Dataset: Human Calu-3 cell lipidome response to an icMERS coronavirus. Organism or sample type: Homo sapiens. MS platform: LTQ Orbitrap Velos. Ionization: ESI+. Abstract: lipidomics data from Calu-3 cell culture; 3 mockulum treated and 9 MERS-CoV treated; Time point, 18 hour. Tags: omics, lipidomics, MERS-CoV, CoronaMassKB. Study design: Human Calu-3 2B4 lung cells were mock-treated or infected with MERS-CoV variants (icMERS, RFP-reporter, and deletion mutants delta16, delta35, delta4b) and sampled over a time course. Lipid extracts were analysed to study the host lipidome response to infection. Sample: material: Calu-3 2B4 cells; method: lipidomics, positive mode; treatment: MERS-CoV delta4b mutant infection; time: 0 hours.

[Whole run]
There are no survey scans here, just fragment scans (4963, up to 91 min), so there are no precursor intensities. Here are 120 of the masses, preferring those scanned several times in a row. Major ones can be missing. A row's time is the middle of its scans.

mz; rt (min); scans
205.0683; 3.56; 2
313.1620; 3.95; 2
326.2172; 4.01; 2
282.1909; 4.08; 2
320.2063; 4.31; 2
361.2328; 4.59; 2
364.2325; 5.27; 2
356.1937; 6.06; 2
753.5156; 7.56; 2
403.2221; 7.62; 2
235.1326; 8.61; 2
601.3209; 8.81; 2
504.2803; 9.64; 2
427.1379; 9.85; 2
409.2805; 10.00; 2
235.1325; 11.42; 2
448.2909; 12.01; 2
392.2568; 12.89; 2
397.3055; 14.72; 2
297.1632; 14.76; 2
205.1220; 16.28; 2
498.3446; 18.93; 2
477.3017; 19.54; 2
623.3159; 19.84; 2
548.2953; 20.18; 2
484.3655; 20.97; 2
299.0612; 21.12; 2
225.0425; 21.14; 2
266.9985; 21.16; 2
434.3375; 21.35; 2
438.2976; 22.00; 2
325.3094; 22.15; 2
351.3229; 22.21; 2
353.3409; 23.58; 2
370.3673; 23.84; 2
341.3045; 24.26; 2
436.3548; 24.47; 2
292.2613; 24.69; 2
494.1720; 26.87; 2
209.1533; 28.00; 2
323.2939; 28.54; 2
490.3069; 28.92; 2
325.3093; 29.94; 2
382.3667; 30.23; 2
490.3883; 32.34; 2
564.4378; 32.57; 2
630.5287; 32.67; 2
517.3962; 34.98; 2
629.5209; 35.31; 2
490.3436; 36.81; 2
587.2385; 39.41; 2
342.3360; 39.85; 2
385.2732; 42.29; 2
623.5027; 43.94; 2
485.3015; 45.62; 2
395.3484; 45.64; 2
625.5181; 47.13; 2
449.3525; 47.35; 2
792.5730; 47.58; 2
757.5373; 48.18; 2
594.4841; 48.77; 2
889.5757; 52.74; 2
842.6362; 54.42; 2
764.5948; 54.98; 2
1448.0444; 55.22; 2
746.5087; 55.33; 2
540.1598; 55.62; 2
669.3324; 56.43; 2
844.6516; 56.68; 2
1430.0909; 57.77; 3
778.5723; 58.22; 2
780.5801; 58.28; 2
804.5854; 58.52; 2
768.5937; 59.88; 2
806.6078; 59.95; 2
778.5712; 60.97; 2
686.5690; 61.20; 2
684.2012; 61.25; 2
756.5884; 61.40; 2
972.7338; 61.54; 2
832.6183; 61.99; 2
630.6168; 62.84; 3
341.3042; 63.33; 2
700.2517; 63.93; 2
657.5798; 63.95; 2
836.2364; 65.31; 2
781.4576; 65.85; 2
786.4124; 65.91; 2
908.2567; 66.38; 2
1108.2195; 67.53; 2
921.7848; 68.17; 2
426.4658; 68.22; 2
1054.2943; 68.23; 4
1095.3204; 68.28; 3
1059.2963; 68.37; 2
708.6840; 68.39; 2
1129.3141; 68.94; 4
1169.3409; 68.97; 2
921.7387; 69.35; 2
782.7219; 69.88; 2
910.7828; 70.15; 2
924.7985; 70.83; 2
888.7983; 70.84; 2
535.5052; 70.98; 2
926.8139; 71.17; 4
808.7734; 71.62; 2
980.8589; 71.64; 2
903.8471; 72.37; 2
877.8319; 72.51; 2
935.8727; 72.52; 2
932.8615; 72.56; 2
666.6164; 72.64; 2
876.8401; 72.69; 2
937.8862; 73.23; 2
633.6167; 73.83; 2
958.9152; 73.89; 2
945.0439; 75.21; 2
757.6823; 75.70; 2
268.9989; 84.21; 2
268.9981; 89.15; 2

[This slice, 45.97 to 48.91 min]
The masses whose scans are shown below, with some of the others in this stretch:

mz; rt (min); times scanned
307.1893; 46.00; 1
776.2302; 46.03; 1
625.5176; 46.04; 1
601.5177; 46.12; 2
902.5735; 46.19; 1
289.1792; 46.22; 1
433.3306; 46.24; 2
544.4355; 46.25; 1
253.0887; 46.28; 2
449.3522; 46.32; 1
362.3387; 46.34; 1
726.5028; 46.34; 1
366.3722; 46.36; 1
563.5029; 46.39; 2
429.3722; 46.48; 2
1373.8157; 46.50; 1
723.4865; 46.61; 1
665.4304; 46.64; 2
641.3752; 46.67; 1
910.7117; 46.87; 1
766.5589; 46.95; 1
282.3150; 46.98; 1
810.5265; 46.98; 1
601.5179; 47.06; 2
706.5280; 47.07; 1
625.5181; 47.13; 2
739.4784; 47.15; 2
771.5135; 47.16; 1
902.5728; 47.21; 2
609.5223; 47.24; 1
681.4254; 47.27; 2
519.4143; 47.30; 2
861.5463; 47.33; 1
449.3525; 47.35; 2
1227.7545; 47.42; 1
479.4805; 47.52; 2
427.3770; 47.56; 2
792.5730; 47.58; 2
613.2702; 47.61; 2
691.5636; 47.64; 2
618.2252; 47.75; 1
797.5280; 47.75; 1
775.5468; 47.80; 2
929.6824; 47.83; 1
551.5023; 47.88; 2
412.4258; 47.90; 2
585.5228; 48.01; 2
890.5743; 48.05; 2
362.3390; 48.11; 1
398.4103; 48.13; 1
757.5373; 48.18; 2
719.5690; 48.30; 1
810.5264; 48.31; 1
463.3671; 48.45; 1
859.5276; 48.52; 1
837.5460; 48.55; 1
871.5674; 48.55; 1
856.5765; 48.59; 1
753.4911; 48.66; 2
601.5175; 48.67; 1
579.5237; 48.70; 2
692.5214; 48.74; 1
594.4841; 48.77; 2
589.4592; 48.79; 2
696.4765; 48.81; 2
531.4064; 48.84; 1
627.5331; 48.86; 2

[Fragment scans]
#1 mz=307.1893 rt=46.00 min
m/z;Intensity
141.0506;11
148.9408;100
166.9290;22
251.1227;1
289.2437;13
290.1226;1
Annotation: Ion formula probably C18H27O4+. A better scan would help confirm this. Some main peaks are unassigned, so the spectrum may be mixed.

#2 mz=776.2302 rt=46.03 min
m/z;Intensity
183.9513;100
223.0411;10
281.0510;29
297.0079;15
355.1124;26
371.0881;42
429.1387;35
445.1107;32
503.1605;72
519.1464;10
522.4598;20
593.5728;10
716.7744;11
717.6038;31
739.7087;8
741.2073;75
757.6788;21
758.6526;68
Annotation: Likely siloxane background ion. A better scan would help confirm this. Estimated probability 0.93.

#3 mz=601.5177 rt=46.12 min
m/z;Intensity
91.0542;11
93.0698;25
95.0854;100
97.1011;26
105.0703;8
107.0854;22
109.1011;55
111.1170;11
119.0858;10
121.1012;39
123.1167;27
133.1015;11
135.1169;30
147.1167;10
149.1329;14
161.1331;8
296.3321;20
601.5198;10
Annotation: Likely formula C39H70O5 ([M+H-H2O]+, ion C39H69O4+). Estimated probability 0.81.
Fragment ions:
- 91.0542 = C7H7+
- 93.0698 = C7H9+
- 95.0854 = C7H11+
- 97.1011 = C7H13+
- 105.0703 = C8H9+
- 107.0854 = C8H11+
- 109.1011 = C8H13+
- 111.1170 = C8H15+
- 119.0858 = C9H11+
- 121.1012 = C9H13+
- 123.1167 = C9H15+
- 133.1015 = C10H13+
- 135.1169 = C10H15+
- 147.1167 = C11H15+
- 149.1329 = C11H17+
- 161.1331 = C12H17+
- 601.5198 = C39H69O4+ precursor

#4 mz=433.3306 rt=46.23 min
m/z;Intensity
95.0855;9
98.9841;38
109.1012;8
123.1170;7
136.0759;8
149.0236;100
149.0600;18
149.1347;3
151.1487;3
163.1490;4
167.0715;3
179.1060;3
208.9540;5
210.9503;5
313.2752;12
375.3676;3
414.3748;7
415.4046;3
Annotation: Ion formula probably C27H45O4+. Estimated probability 0.58.
Chance of each structure for C27H44O4 [M+H]+:
- 2-O-decyl 1-O-nonyl benzene-1,2-dicarboxylate, CCCCCCCCCCOC(=O)c1ccccc1C(=O)OCCCCCCCCC: 16%
- not listed: 84%
Fragment ions:
- 95.0855 = C7H11+
- 109.1012 = C8H13+
- 123.1170 = C9H15+
- 149.0236 = C8H5O3+
- 149.0600 = C9H9O2+
- 163.1490 = C12H19+
- 313.2752 = C19H37O3+

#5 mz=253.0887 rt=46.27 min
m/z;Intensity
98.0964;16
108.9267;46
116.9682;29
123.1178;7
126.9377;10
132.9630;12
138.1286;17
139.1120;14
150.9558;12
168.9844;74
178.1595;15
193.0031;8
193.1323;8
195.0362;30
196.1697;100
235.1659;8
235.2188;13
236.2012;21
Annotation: Small ions: 139.1120 C9H15O+, 123.1178 C9H15+.

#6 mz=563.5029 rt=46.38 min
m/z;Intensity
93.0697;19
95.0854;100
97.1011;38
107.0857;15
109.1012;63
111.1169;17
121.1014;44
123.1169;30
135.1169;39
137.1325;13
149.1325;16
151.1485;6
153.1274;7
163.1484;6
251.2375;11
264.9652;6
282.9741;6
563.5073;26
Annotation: The ion is C36H67O4+. Estimated probability 0.99. Likely class: Glycerolipids.
Fragment ions:
- 93.0697 = C7H9+
- 95.0854 = C7H11+
- 97.1011 = C7H13+
- 107.0857 = C8H11+
- 109.1012 = C8H13+
- 111.1169 = C8H15+
- 121.1014 = C9H13+
- 123.1169 = C9H15+
- 135.1169 = C10H15+
- 137.1325 = C10H17+
- 149.1325 = C11H17+
- 151.1485 = C11H19+
- 153.1274 = C10H17O+
- 163.1484 = C12H19+
- 251.2375 = C17H31O+
- 563.5073 = C36H67O4+ precursor

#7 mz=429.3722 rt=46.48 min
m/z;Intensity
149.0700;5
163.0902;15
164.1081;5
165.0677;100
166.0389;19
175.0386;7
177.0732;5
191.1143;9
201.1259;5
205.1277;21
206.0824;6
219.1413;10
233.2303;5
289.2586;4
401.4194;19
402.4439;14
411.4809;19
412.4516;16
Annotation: The ion is C29H49O2+. A better scan would help confirm this. Some main peaks are unassigned, so the spectrum may be mixed.

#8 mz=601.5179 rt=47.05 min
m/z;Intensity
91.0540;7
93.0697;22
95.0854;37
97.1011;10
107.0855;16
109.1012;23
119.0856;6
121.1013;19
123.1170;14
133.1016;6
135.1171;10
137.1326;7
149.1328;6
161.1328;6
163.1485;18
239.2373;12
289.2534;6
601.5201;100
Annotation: Likely formula C39H70O5 ([M+H-H2O]+, ion C39H69O4+). Estimated probability 0.96. Likely class: Glycerolipids.
Fragment ions:
- 91.0540 = C7H7+
- 93.0697 = C7H9+
- 95.0854 = C7H11+
- 97.1011 = C7H13+
- 107.0855 = C8H11+
- 109.1012 = C8H13+
- 119.0856 = C9H11+
- 121.1013 = C9H13+
- 123.1170 = C9H15+
- 133.1016 = C10H13+
- 135.1171 = C10H15+
- 137.1326 = C10H17+
- 149.1328 = C11H17+
- 161.1328 = C12H17+
- 163.1485 = C12H19+
- 239.2373 = C16H31O+
- 289.2534 = C20H33O+
- 601.5201 = C39H69O4+ precursor

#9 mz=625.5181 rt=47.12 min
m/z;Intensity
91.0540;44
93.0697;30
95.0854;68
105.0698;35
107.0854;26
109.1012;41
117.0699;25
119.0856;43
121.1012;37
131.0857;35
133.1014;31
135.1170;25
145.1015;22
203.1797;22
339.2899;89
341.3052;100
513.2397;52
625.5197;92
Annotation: Ion formula probably C41H69O4+.
Fragment ions:
- 91.0540 = C7H7+
- 93.0697 = C7H9+
- 95.0854 = C7H11+
- 105.0698 = C8H9+
- 107.0854 = C8H11+
- 109.1012 = C8H13+
- 117.0699 = C9H9+
- 119.0856 = C9H11+
- 121.1012 = C9H13+
- 131.0857 = C10H11+
- 133.1014 = C10H13+
- 135.1170 = C10H15+
- 145.1015 = C11H13+
- 203.1797 = C15H23+
- 339.2899 = C21H39O3+
- 341.3052 = C21H41O3+
- 625.5197 = C41H69O4+ precursor

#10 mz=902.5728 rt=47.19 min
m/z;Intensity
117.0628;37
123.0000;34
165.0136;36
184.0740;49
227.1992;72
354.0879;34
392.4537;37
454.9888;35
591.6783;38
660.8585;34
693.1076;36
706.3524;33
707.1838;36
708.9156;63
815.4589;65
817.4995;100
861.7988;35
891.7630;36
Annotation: Ion formula probably C47H85NO13P+.

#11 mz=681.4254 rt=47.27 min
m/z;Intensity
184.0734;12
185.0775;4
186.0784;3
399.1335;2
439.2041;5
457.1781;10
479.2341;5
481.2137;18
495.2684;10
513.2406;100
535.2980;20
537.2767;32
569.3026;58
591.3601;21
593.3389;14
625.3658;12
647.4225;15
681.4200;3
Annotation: Losses from the precursor: C4H8 to 625.3658. Formula candidates: C43H57N2O5+ 0.39.

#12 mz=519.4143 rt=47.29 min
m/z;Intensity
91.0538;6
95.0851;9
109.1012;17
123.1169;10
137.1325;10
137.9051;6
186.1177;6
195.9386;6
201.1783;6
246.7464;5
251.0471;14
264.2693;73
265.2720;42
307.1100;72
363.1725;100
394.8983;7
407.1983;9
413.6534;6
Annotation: Small ions: 137.1325 C10H17+, 123.1169 C9H15+, 109.1012 C8H13+, 95.0851 C7H11+, 91.0538 C7H7+.

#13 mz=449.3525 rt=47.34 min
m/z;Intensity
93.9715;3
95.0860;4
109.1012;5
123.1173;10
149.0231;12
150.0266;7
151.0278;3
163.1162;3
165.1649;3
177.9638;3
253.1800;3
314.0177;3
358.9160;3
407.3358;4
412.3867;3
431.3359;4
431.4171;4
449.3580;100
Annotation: Small ions: 123.1173 C9H15+, 109.1012 C8H13+, 95.0860 C7H11+.

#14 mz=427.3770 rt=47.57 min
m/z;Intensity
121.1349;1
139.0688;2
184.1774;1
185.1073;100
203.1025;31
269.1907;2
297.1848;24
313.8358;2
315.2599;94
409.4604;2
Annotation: Ion formula probably C26H51O4+. A better scan would help confirm this. Some main peaks are unassigned, so the spectrum may be mixed.

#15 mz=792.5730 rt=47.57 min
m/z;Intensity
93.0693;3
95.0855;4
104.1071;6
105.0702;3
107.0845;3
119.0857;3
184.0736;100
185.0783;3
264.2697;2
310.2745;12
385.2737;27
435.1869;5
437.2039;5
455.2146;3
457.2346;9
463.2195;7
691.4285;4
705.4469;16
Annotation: Likely formula C42H82NO10P ([M+H]+, ion C42H83NO10P+). Estimated probability 0.95. Likely class: Glycerophospholipids.
Fragment ions:
- 104.1071 = C5H14NO+
- 184.0736 = C5H15NO4P+
- 310.2745 = C19H36NO2+
- 385.2737 = C25H37O3+

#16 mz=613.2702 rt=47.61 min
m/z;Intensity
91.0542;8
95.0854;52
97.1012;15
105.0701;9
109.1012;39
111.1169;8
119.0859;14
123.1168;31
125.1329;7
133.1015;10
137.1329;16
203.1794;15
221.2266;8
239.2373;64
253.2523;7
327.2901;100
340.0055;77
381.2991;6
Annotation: Small ions: 137.1329 C10H17+, 133.1015 C10H13+, 125.1329 C9H17+, 123.1168 C9H15+, 119.0859 C9H11+, 111.1169 C8H15+, 109.1012 C8H13+, 105.0701 C8H9+, 97.1012 C7H13+, 95.0854 C7H11+, 91.0542 C7H7+.

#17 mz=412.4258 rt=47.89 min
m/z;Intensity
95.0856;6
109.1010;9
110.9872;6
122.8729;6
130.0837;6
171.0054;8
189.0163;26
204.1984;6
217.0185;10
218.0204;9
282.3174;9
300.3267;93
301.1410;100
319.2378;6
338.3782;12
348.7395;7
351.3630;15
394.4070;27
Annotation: Small ions: 109.1010 C8H13+, 95.0856 C7H11+.

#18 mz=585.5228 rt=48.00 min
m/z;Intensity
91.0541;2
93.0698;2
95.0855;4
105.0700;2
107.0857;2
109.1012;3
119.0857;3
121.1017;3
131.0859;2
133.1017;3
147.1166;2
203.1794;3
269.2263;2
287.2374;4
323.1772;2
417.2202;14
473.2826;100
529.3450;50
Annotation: Ion formula probably C39H69O3+. A better scan would help confirm this. Some main peaks are unassigned, so the spectrum may be mixed.

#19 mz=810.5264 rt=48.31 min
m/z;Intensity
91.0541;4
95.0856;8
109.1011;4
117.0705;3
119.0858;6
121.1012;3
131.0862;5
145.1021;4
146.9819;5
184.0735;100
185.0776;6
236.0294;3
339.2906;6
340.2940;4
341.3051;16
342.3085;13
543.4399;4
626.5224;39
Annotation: Likely formula C44H76NO10P ([M+H]+, ion C44H77NO10P+). Estimated probability 0.99. Likely class: Glycerophospholipids.
Fragment ions:
- 95.0856 = C7H11+
- 119.0858 = C9H11+
- 131.0862 = C10H11+
- 145.1021 = C11H13+
- 184.0735 = C5H15NO4P+
- 339.2906 = C21H39O3+
- 341.3051 = C21H41O3+

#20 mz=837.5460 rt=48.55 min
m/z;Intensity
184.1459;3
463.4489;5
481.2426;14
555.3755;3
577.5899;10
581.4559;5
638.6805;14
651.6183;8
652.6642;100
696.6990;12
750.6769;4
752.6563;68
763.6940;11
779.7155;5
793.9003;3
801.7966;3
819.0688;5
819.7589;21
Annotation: Ion formula probably C43H82O13P+. This ion alone may not settle the call. Some main peaks are unassigned, so the spectrum may be mixed.

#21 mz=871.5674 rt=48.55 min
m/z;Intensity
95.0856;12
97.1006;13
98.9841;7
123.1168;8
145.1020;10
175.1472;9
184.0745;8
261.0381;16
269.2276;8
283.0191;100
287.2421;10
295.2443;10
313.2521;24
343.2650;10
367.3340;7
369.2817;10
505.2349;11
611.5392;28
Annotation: Small ions: 145.1020 C11H13+, 123.1168 C9H15+, 97.1006 C7H13+, 95.0856 C7H11+.

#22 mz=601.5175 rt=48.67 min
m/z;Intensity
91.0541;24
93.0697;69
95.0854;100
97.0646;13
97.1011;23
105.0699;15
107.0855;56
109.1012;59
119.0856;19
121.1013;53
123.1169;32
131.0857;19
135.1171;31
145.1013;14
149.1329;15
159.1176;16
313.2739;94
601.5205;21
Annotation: Ion formula probably C39H69O4+.
Fragment ions:
- 91.0541 = C7H7+
- 93.0697 = C7H9+
- 95.0854 = C7H11+
- 97.0646 = C6H9O+
- 97.1011 = C7H13+
- 105.0699 = C8H9+
- 107.0855 = C8H11+
- 109.1012 = C8H13+
- 119.0856 = C9H11+
- 121.1013 = C9H13+
- 123.1169 = C9H15+
- 131.0857 = C10H11+
- 135.1171 = C10H15+
- 145.1013 = C11H13+
- 149.1329 = C11H17+
- 159.1176 = C12H15+
- 313.2739 = C19H37O3+
- 601.5205 = C39H69O4+ precursor

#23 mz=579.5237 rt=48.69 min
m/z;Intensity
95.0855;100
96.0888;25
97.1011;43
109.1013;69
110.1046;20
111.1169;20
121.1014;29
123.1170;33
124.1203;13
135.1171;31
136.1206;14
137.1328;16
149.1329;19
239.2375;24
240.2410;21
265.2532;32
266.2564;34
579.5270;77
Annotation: Small ions: 149.1329 C11H17+, 137.1328 C10H17+, 135.1171 C10H15+, 123.1170 C9H15+, 121.1014 C9H13+, 111.1169 C8H15+, 109.1013 C8H13+, 97.1011 C7H13+, 95.0855 C7H11+. Formula candidates: C39H67N2O+ 0.12.

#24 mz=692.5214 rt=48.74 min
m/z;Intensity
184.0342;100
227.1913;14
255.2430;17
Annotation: The ion is C37H75NO8P+. A better scan would help confirm this.

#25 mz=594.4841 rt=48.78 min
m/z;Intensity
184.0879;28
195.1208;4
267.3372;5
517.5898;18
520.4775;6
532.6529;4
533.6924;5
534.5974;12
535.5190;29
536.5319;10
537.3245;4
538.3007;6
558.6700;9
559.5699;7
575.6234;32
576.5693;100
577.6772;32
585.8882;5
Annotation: The ion is C32H69NO6P+. A better scan would help confirm this.

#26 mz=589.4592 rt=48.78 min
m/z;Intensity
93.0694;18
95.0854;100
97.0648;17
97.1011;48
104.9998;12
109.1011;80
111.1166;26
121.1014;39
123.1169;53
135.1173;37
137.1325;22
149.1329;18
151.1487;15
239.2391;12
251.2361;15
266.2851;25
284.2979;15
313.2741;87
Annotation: Formula candidates: C40H61O3+ 0.58; C32H65N2O5S+ 0.21. Under C40H61O3+: fragment formulas: 313.2741 C19H37O3+, 251.2361 C17H31O+, 151.1487 C11H19+, 149.1329 C11H17+, 137.1325 C10H17+, 135.1173 C10H15+, 123.1169 C9H15+, 121.1014 C9H13+, 111.1166 C8H15+, 109.1011 C8H13+, 97.1011 C7H13+, 97.0648 C6H9O+, 95.0854 C7H11+, 93.0694 C7H9+.

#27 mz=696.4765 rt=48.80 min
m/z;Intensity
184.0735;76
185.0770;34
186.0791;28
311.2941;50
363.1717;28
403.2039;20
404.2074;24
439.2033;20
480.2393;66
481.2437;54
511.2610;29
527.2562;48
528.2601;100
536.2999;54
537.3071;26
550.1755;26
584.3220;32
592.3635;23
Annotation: Ion formula probably C42H67NO5P+. A better scan would help confirm this.

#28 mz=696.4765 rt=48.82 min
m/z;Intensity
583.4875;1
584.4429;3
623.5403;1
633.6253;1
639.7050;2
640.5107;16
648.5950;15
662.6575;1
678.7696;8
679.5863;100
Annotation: Ion formula probably C42H67NO5P+. A better scan would help confirm this. Some main peaks are unassigned, so the spectrum may be mixed.

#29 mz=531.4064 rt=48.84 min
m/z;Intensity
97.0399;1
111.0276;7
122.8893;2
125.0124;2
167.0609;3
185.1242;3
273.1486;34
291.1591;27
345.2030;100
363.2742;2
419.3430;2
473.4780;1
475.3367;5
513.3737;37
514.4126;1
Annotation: Ion formula probably C30H59O5S+. A better scan would help confirm this. Some main peaks are unassigned, so the spectrum may be mixed.

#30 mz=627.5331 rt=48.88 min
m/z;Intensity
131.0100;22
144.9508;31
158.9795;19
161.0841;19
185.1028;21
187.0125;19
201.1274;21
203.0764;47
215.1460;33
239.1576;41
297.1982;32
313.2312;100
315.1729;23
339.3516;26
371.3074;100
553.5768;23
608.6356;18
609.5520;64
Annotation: The ion is C41H71O4+. A better scan would help confirm this. Some main peaks are unassigned, so the spectrum may be mixed.

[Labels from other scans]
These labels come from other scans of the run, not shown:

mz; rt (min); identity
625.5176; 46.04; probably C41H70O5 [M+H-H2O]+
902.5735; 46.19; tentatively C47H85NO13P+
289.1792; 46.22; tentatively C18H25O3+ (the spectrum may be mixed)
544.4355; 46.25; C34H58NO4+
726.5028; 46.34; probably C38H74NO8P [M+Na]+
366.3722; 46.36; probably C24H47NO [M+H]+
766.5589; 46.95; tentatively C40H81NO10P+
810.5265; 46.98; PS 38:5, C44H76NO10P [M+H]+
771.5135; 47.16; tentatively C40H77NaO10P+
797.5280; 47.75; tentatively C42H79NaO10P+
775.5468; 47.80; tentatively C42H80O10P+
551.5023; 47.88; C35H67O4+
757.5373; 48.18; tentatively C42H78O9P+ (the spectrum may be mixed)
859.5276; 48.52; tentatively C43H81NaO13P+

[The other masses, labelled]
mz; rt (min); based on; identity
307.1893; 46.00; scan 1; tentatively C18H27O4+ (the spectrum may be mixed)
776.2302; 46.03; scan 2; probably a siloxane background ion
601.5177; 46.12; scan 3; probably C39H70O5 [M+H-H2O]+
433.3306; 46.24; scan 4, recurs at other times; tentatively C27H45O4+ (perhaps background, or a peak's tail)
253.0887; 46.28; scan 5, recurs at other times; unknown (perhaps background, or a peak's tail)
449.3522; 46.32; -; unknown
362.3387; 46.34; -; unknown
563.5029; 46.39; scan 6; C36H67O4+
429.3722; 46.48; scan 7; probably C29H49O2+ (the spectrum may be mixed)
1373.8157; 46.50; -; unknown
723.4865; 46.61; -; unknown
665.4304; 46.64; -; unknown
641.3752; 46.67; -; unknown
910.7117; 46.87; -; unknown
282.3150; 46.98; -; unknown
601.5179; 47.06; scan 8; probably C39H70O5 [M+H-H2O]+
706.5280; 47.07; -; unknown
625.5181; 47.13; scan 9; tentatively C41H69O4+
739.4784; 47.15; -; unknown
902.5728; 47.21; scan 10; tentatively C47H85NO13P+
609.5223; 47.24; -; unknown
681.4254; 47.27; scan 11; unknown
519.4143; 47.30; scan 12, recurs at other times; unknown (perhaps background, or a peak's tail)
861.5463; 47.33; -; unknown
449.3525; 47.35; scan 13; unknown
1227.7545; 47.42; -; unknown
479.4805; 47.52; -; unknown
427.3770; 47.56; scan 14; tentatively C26H51O4+ (the spectrum may be mixed)
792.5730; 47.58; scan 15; probably C42H82NO10P [M+H]+
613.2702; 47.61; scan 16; unknown
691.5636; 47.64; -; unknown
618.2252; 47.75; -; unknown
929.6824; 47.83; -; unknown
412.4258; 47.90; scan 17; unknown
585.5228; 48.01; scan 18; tentatively C39H69O3+ (the spectrum may be mixed)
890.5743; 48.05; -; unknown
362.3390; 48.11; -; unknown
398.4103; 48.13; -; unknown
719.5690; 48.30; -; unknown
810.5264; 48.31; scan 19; probably C44H76NO10P [M+H]+
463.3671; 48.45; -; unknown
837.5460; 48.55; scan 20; tentatively C43H82O13P+ (the spectrum may be mixed)
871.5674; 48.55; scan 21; unknown
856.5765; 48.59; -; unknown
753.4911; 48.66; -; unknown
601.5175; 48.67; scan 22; tentatively C39H69O4+
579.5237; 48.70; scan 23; unknown
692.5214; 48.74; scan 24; probably C37H75NO8P+
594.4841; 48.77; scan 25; probably C32H69NO6P+
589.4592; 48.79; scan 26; unknown
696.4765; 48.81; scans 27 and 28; tentatively C42H67NO5P+
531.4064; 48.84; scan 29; tentatively C30H59O5S+ (the spectrum may be mixed)
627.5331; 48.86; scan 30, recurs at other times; probably C41H71O4+ (the spectrum may be mixed) (perhaps background, or a peak's tail)